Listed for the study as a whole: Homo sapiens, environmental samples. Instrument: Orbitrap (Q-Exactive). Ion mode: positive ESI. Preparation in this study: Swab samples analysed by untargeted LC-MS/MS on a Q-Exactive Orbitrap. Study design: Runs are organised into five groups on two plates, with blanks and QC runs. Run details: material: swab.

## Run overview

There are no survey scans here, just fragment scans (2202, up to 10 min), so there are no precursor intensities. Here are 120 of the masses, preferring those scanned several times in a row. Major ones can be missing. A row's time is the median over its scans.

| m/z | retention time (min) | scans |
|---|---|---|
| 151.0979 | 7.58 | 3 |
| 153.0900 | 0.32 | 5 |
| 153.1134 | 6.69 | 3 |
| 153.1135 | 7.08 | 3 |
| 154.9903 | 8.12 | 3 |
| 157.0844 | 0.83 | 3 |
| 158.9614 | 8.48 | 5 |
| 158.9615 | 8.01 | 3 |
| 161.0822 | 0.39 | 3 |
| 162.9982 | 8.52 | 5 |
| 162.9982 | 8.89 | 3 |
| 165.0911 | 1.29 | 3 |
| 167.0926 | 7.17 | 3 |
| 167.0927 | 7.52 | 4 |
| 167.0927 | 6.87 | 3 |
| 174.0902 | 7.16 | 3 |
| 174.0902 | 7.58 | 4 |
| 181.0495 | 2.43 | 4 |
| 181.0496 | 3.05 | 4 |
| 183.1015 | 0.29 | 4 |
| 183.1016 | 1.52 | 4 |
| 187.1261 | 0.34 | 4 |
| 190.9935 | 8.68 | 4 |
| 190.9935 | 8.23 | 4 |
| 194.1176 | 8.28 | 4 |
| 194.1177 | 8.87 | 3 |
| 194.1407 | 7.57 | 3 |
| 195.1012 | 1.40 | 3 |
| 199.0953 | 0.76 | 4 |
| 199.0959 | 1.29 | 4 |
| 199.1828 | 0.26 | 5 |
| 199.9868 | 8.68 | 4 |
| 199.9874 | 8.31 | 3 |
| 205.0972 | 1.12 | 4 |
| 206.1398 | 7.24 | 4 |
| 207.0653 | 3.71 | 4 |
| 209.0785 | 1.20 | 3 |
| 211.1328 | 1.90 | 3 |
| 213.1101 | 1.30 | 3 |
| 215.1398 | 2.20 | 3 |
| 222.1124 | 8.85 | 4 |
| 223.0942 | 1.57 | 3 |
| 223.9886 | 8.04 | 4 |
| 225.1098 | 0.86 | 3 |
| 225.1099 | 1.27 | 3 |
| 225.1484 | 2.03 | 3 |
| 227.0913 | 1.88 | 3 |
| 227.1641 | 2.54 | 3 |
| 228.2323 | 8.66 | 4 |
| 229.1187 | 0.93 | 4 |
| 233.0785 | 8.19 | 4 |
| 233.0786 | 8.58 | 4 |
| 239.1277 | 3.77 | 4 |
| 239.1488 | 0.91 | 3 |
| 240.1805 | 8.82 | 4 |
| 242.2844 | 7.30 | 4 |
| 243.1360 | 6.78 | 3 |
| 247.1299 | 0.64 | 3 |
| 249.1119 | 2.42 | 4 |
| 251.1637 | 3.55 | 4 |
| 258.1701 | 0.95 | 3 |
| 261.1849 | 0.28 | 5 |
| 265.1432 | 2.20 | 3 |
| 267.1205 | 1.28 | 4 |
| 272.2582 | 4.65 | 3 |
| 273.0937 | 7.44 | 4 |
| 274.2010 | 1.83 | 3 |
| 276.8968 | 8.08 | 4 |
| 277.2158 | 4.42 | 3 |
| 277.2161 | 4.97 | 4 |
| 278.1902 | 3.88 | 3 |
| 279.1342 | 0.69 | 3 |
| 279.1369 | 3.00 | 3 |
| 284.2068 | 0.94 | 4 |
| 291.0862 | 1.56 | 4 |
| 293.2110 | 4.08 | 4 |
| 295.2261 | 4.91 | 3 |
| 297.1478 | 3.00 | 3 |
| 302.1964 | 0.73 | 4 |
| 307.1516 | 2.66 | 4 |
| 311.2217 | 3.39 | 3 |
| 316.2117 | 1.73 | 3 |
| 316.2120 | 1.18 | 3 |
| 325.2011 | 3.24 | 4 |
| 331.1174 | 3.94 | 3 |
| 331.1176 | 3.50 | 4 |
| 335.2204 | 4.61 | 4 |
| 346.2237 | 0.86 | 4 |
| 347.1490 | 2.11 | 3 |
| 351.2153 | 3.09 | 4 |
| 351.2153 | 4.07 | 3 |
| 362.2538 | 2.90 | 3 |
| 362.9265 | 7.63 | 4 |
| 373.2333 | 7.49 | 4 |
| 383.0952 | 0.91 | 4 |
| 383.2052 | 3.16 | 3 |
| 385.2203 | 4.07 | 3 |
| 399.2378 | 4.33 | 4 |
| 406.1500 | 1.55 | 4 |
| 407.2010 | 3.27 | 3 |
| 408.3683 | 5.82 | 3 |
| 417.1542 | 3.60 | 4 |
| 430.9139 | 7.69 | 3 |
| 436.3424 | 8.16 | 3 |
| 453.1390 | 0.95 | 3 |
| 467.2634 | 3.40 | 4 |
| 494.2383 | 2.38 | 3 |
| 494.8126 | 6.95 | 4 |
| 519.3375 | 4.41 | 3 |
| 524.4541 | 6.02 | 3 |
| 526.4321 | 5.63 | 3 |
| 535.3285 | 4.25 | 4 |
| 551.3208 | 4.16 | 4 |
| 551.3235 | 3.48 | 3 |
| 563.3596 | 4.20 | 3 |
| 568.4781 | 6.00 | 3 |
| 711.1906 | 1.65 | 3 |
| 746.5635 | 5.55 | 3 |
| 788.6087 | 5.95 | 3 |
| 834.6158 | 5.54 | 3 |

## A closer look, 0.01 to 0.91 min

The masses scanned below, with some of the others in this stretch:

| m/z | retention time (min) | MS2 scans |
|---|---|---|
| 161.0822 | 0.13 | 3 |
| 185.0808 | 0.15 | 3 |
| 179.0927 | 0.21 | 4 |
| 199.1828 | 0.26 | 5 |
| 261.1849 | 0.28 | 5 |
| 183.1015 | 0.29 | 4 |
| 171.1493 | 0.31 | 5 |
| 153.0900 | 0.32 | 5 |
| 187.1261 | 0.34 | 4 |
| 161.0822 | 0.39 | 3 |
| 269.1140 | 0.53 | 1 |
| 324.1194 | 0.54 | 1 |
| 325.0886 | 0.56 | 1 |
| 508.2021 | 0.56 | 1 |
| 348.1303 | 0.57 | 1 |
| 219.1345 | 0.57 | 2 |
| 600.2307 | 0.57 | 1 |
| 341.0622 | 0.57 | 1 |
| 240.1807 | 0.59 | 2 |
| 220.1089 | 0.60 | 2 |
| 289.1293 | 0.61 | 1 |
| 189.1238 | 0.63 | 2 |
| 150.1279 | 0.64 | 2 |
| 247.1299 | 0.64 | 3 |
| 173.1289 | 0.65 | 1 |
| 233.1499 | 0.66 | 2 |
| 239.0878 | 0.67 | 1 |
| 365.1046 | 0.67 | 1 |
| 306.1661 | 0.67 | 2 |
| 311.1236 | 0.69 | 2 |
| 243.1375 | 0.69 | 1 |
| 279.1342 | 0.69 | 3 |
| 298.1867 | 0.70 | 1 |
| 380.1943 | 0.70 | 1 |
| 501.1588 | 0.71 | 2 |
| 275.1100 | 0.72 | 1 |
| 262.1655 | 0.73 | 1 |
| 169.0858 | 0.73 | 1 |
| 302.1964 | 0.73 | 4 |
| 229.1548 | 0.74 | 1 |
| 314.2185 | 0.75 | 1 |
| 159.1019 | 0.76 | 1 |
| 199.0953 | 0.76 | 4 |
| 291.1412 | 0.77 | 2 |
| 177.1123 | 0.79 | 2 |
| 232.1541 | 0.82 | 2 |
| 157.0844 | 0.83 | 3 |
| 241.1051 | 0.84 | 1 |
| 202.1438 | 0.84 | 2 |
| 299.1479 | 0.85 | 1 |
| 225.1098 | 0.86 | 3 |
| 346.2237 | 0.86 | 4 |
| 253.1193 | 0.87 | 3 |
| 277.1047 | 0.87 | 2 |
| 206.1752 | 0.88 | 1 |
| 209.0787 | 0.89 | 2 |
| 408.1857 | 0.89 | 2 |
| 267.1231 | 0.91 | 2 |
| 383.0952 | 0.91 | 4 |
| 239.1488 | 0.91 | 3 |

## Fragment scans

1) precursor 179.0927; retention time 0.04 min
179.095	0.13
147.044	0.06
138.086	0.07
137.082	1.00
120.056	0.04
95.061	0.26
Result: Tentative composition C8H11N4O+.
Peak assignments: 95.061 C5H7N2+ (C3H4N2O lost); 120.056 C6H6N3+ (C2H5NO lost); 137.082 C6H9N4+ (C2H2O lost); 179.095 C8H11N4O+ precursor

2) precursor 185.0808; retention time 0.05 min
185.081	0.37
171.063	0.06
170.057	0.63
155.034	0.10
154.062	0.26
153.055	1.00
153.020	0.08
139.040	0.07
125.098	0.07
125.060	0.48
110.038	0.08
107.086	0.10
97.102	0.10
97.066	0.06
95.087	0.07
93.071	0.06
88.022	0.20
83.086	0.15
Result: Likely formula C9H12O4 ([M+H]+, ion C9H13O4+). Class: Phenols.
Peak assignments: 83.086 C6H11+; 97.102 C7H13+ (C2O4 lost); 107.086 C8H11+ (CH2O4 lost); 125.060 C7H9O2+ (C2H4O2 lost); 139.040 C7H7O3+ (C2H6O lost); 153.055 C8H9O3+ (CH4O lost); 154.062 C8H10O3+•; 155.034 C7H7O4+ (C2H6 lost); 170.057 C8H10O4+•; 185.081 C9H13O4+ precursor

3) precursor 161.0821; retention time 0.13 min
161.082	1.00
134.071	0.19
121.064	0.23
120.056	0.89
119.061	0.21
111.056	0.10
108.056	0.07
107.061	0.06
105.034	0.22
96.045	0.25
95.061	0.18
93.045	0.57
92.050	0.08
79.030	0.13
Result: Composition C8H9N4+; not identified further.
Peak assignments: 79.030 C4H3N2+ (C4H6N2 lost); 92.050 C6H6N+ (C2H3N3 lost); 93.045 C5H5N2+ (C3H4N2 lost); 95.061 C5H7N2+ (C3H2N2 lost); 107.061 C6H7N2+ (C2H2N2 lost); 108.056 C5H6N3+ (C3H3N lost); 119.061 C7H7N2+ (CH2N2 lost); 120.056 C6H6N3+ (C2H3N lost); 121.064 C6H7N3+•; 134.071 C7H8N3+ (HCN lost); 161.082 C8H9N4+ precursor

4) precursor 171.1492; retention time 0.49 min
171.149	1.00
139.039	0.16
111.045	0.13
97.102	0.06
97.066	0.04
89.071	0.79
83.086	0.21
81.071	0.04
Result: Likely formula C9H18N2O ([M+H]+, ion C9H19N2O+).
Peak assignments: 83.086 C6H11+ (C3H8N2O lost); 89.071 C3H9N2O+ (C6H10 lost); 97.066 C6H9O+ (C3H10N2 lost); 171.149 C9H19N2O+ precursor
Ranked candidates for C9H18N2O [M+H]+: 3-Cyclohexyl-1,1-dimethylurea, CN(C)C(=O)NC1CCCCC1, p=0.25; 1-Cyclohexyl-3-ethylurea, CCNC(=O)NC1CCCCC1, p=0.05; something else, p=0.70

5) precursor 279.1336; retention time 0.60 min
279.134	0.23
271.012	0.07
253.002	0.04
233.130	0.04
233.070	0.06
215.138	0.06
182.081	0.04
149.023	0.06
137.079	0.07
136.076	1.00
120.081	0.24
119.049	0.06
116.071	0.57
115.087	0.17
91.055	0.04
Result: C14H18N2O4, [M+H]+: tyrosyl-proline or an isomer (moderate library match). O=C(O)C1CCCN1C(=O)C(N)Cc1ccc(O)cc1.
Peak assignments: 91.055 C7H7+; 116.071 C5H10NO2+; 119.049 C8H7O+; 120.081 C8H10N+; 136.076 C8H10NO+; 149.023 C8H5O3+; 279.134 C14H19N2O4+ precursor

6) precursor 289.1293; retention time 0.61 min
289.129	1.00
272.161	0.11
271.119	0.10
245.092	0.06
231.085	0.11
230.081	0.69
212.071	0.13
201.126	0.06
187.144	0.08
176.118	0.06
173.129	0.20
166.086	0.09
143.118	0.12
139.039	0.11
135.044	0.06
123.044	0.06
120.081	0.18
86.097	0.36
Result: Likely formula C14H16N4O3 ([M+H]+, ion C14H17N4O3+).
Peak assignments: 86.097 C5H12N+; 120.081 C8H10N+; 123.044 C7H7O2+; 135.044 C8H7O2+; 139.039 C7H7O3+; 166.086 C9H12NO2+; 176.118 C10H14N3+; 212.071 C13H10NO2+ (CH7N3O lost); 230.081 C13H12NO3+ (CH5N3 lost); 245.092 C13H13N2O3+ (CH4N2 lost); 271.119 C14H15N4O2+ (H2O lost); 289.129 C14H17N4O3+ precursor

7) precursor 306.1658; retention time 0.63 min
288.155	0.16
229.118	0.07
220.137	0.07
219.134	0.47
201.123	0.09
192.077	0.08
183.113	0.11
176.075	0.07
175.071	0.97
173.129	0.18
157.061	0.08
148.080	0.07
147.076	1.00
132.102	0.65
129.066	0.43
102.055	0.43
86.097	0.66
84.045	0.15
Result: Likely formula C12H23N3O6 ([M+H]+, ion C12H24N3O6+). Class: Polypeptides.
Peak assignments: 84.045 C4H6NO+; 86.097 C5H12N+; 102.055 C4H8NO2+; 129.066 C5H9N2O2+; 132.102 C6H14NO2+; 147.076 C5H11N2O3+; 157.061 C6H9N2O3+; 173.129 C8H17N2O2+; 175.071 C6H11N2O4+; 183.113 C9H15N2O2+; 192.077 C9H10N3O2+; 201.123 C9H17N2O3+; 219.134 C9H19N2O4+ (C3H5NO2 lost); 229.118 C10H17N2O4+ (C2H7NO2 lost); 288.155 C12H22N3O5+ (H2O lost)
Ranked candidates for C12H23N3O6 [M+H]+: Ser-Ser-Leu, CC(C)CC(NC(=O)C(CO)NC(=O)C(N)CO)C(=O)O, p=0.49; Ser-Ser-Ile, CCC(C)C(NC(=O)C(CO)NC(=O)C(N)CO)C(=O)O, p=0.10; something else, p=0.41

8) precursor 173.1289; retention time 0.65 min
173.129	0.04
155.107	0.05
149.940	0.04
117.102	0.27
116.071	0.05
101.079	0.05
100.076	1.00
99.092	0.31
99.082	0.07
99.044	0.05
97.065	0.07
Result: Likely formula C8H16N2O2 ([M+H]+, ion C8H17N2O2+).
Peak assignments: 97.065 C6H9O+ (C2H8N2O lost); 99.044 C5H7O2+ (C3H10N2 lost); 99.092 C5H11N2+ (C3H6O2 lost); 100.076 C5H10NO+ (C3H7NO lost); 116.071 C5H10NO2+ (C3H7N lost); 117.102 C5H13N2O+ (C3H4O lost); 173.129 C8H17N2O2+ precursor
Ranked candidates for C8H16N2O2 [M+H]+: N-[2-(propanoylamino)ethyl]propanamide, CCC(=O)NCCNC(=O)CC, p=0.52; something else, p=0.48

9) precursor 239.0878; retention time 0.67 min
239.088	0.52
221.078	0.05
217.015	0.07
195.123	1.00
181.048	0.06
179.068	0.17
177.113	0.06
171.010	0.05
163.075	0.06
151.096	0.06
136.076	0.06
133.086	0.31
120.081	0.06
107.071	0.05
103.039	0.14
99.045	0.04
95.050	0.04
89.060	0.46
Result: Tentative composition C10H16NaO5+. A better scan would help confirm this.
Peak assignments: 89.060 C4H9O2+; 95.050 C6H7O+; 99.045 C5H7O2+; 103.039 C4H7O3+; 107.071 C4H11O3+; 133.086 C6H13O3+; 151.096 C6H15O4+ (C4HNaO lost); 163.075 C10H11O2+; 179.068 C8H12NaO3+ (C2H4O2 lost); 181.048 C7H10NaO4+ (C3H6O lost); 221.078 C10H14NaO4+ (H2O lost); 239.088 C10H16NaO5+ precursor

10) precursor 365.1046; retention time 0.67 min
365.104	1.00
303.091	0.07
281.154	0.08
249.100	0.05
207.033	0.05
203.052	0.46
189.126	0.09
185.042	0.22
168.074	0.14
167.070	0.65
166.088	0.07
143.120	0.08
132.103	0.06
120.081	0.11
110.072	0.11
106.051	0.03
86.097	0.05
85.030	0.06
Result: Losses from the precursor: C6H10O5 to 203.052, C6H12O6 to 185.042. Small ions: 120.081 C8H10N+. Commonly read as 120.081 (phenylalanine immonium), though other structures fit.

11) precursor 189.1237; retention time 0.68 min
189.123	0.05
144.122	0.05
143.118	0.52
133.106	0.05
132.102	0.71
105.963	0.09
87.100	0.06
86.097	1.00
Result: Composition C8H17N2O3+; not identified further.
Peak assignments: 86.097 C5H12N+; 132.102 C6H14NO2+ (C2H3NO lost); 143.118 C7H15N2O+ (CH2O2 lost); 189.123 C8H17N2O3+ precursor

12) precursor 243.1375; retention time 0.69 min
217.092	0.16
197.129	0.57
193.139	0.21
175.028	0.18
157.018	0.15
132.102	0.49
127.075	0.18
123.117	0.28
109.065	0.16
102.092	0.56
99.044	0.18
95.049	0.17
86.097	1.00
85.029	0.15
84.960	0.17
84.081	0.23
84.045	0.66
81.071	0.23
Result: Small ions: 127.075 C7H11O2+, 123.117 C9H15+, 109.065 C7H9O+, 99.044 C5H7O2+, 95.049 C6H7O+, 86.097 C5H12N+, 85.029 C4H5O2+, 84.081 C5H10N+, 81.071 C6H9+. Commonly read as 86.097 (leucine or isoleucine immonium), 84.081 (lysine or pipecolate immonium), though other structures fit.

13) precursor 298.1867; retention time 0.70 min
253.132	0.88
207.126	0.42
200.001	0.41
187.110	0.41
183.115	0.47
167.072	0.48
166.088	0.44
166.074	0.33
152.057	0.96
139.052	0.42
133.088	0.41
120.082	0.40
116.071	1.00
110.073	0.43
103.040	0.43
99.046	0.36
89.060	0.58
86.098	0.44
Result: Composition C12H28NO7+; not identified further. A better scan would help confirm this.

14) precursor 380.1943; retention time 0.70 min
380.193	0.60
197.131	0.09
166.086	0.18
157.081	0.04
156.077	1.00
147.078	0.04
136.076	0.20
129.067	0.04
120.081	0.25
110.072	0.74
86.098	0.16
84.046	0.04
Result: Tentative composition C17H26N5O5+.
Peak assignments: 110.072 C5H8N3+; 120.081 C8H10N+; 136.076 C8H10NO+; 156.077 C6H10N3O2+; 166.086 C9H12NO2+; 380.193 C17H26N5O5+ precursor
Ranked candidates for C17H25N5O5 [M+H]+: CCC(C)C(NC(=O)C1CCC(=O)N1)C(=O)NC(Cc1cnc[nH]1)C(=O)O (in silico), p=0.12; something else, p=0.88

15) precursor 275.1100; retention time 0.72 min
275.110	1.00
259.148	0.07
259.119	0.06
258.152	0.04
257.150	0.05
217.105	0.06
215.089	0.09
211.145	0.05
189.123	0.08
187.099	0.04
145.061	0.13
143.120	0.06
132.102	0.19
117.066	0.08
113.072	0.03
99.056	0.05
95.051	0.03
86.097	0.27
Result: Losses from the precursor: C2H4O2 to 215.089. Small ions: 145.061 C5H9N2O3+, 132.102 C6H14NO2+, 117.066 C4H9N2O2+, 99.056 C4H7N2O+. Formula candidates: C8H15N6O5+, score 0.13.

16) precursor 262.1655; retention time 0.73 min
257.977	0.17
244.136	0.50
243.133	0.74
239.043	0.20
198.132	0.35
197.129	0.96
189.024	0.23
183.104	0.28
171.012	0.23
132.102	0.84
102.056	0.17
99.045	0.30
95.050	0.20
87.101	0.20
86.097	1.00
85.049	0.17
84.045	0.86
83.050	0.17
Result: Tentative composition C12H24NO5+. A better scan would help confirm this.

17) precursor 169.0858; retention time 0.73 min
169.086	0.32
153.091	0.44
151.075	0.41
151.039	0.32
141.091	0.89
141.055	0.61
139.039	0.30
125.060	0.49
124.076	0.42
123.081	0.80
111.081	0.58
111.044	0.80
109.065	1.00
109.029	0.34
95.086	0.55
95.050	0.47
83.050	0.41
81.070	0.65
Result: Level 4: C9H13O3+.
Peak assignments: 81.070 C6H9+ (C3H4O3 lost); 83.050 C5H7O+ (C4H6O2 lost); 95.050 C6H7O+ (C3H6O2 lost); 95.086 C7H11+ (C2H2O3 lost); 109.029 C6H5O2+ (C3H8O lost); 109.065 C7H9O+ (C2H4O2 lost); 111.044 C6H7O2+ (C3H6O lost); 111.081 C7H11O+ (C2H2O2 lost); 125.060 C7H9O2+ (C2H4O lost); 139.039 C7H7O3+ (C2H6 lost); 141.055 C7H9O3+ (C2H4 lost); 141.091 C8H13O2+ (CO lost); 151.075 C9H11O2+ (H2O lost); 169.086 C9H13O3+ precursor

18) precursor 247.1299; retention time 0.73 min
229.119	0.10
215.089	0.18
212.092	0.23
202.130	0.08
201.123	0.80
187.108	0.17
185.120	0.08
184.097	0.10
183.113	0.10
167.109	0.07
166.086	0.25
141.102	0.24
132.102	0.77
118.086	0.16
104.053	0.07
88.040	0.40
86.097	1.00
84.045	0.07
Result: Likely formula C10H18N2O5 ([M+H]+, ion C10H19N2O5+).
Peak assignments: 84.045 C4H6NO+; 86.097 C5H12N+; 88.040 C3H6NO2+; 118.086 C5H12NO2+; 132.102 C6H14NO2+; 141.102 C7H13N2O+; 166.086 C9H12NO2+; 183.113 C9H15N2O2+ (CH2O2 + H2O lost); 184.097 C9H14NO3+ (CH5NO2 lost); 187.108 C8H15N2O3+ (C2H4O2 lost); 201.123 C9H17N2O3+ (CH2O2 lost); 212.092 C10H14NO4+ (H2O + NH3 lost); 229.119 C10H17N2O4+ (H2O lost)

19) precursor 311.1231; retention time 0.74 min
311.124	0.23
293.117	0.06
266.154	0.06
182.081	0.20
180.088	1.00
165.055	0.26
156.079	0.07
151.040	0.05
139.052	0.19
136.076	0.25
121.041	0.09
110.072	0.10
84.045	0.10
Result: Tentative composition C14H19N2O6+.

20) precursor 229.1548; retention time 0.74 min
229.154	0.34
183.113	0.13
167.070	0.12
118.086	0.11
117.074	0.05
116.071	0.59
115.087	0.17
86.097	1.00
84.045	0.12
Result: Likely formula C11H20N2O3 ([M+H]+, ion C11H21N2O3+).
Peak assignments: 84.045 C4H6NO+; 86.097 C5H12N+; 115.087 C5H11N2O+; 116.071 C5H10NO2+; 118.086 C5H12NO2+; 183.113 C9H15N2O2+ (C2H6O lost); 229.154 C11H21N2O3+ precursor
Ranked candidates for C11H20N2O3 [M+H]+: Leucylproline, CC(C)CC(N)C(=O)N1CCCC1C(=O)O, p=0.09; H-Ile-Pro-OH, CCC(C)C(N)C(=O)N1CCCC1C(=O)O, p=0.03; something else, p=0.88

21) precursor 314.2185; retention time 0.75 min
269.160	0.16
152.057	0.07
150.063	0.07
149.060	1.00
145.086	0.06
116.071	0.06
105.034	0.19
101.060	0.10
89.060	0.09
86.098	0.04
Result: Tentative composition C13H32NO7+.
Peak assignments: 89.060 C4H9O2+; 101.060 C5H9O2+; 105.034 C7H5O+; 145.086 C7H13O3+; 149.060 C9H9O2+; 269.160 C11H25O7+ (C2H7N lost)

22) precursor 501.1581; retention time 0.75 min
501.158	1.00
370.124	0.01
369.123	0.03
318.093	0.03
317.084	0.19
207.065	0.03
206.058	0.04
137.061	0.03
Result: [M+Na]+ of C20H30O13; a weak lead is COc1cc(OC)c(OC2OC(COC3OCC(O)(CO)C3O)C(O)C(O)C2O)c(OC)c1 or something close to it. Class: Organooxygen compounds.
Peak assignments: 206.058 C11H10O4+•; 207.065 C11H11O4+; 317.084 C11H18NaO9+; 501.158 C20H30NaO13+ precursor

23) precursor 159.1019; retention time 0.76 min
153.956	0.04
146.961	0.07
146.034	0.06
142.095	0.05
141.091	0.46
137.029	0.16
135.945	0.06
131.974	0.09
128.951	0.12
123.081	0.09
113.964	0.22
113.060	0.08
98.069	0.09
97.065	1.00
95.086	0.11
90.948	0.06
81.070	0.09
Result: Composition C8H15O3+; not identified further.
Peak assignments: 81.070 C6H9+ (C2H6O3 lost); 95.086 C7H11+ (CH2O2 + H2O lost); 97.065 C6H9O+ (C2H6O2 lost); 113.060 C6H9O2+ (C2H6O lost); 141.091 C8H13O2+ (H2O lost)

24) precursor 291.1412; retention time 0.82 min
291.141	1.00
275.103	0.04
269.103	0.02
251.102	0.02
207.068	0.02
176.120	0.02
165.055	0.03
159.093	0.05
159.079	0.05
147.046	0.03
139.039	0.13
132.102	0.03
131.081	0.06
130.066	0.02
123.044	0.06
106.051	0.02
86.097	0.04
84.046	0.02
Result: Small ions: 132.102 C6H14NO2+, 131.081 C5H11N2O2+, 123.044 C7H7O2+, 86.097 C5H12N+. Commonly read as 86.097 (leucine or isoleucine immonium), though other structures fit.

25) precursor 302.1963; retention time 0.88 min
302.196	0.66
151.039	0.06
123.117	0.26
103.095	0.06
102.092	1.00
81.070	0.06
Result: Likely CC1(C)CC(OC(=O)CCC(=O)O)CC(C)(C)N1CCO (C15H27NO5, [M+H]+).
Peak assignments: 81.070 C6H9+; 102.092 C5H12NO+; 123.117 C9H15+; 151.039 C8H7O3+; 302.196 C15H28NO5+ precursor
Ranked candidates for C15H27NO5 [M+H]+: CC1(C)CC(OC(=O)CCC(=O)O)CC(C)(C)N1CCO, p=0.71; something else, p=0.29

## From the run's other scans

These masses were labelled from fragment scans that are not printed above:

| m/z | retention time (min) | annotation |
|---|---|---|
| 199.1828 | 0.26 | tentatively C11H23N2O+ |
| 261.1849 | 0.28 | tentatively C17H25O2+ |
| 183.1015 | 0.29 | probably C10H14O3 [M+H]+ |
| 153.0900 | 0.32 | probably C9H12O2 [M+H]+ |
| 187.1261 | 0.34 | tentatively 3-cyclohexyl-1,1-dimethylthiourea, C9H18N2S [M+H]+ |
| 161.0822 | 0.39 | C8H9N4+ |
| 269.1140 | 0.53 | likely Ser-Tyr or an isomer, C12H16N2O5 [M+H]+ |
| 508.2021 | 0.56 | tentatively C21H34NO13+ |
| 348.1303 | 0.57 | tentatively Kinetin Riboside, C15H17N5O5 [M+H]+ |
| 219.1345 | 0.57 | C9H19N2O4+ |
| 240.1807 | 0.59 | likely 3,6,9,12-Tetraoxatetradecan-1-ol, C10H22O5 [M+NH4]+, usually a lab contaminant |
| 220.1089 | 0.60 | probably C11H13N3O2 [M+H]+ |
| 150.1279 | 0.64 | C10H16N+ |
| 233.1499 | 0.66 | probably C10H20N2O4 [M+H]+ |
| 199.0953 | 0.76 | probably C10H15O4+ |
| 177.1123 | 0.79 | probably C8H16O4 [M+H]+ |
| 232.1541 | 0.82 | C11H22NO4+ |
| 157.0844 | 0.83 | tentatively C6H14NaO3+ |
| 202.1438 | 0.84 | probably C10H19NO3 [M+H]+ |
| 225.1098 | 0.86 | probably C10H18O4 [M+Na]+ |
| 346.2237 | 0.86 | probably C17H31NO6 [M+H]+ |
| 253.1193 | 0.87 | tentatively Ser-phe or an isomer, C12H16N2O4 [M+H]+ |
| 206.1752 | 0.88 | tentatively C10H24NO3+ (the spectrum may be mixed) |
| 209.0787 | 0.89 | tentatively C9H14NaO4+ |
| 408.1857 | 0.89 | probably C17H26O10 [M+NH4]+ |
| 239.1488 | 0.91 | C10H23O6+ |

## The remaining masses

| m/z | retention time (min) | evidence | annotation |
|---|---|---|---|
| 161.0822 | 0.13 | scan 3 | C8H9N4+ |
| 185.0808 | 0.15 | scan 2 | probably C9H12O4 [M+H]+ |
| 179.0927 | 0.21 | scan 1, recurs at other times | tentatively C8H11N4O+ (perhaps background, or a peak's tail) |
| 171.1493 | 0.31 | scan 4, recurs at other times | probably C9H18N2O [M+H]+ (perhaps background, or a peak's tail) |
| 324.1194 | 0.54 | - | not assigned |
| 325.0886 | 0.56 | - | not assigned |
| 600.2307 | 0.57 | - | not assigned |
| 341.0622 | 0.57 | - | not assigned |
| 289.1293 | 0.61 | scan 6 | probably C14H16N4O3 [M+H]+ |
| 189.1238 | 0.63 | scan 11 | C8H17N2O3+ |
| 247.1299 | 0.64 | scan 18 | probably C10H18N2O5 [M+H]+ |
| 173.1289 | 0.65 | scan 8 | probably C8H16N2O2 [M+H]+ |
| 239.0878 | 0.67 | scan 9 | tentatively C10H16NaO5+ |
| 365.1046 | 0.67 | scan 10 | not assigned |
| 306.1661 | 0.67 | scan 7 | probably C12H23N3O6 [M+H]+ |
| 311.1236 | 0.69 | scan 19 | tentatively C14H19N2O6+ |
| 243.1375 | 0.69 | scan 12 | not assigned |
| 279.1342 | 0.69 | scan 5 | tentatively tyrosyl-proline or an isomer, C14H18N2O4 [M+H]+ |
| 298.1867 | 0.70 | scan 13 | probably C12H28NO7+ |
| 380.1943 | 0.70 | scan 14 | tentatively C17H26N5O5+ |
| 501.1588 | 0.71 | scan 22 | tentatively COc1cc(OC)c(OC2OC(COC3OCC(O)(CO)C3O)C(O)C(O)C2O)c(OC)c1 or an isomer, C20H30O13 [M+Na]+ |
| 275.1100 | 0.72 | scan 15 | not assigned |
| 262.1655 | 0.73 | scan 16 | tentatively C12H24NO5+ |
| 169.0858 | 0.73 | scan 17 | C9H13O3+ |
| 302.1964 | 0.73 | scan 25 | likely CC1(C)CC(OC(=O)CCC(=O)O)CC(C)(C)N1CCO, C15H27NO5 [M+H]+, usually a lab contaminant |
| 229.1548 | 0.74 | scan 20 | probably C11H20N2O3 [M+H]+ |
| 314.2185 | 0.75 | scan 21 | tentatively C13H32NO7+ |
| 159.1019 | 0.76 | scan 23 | C8H15O3+ |
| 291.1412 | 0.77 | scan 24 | not assigned |
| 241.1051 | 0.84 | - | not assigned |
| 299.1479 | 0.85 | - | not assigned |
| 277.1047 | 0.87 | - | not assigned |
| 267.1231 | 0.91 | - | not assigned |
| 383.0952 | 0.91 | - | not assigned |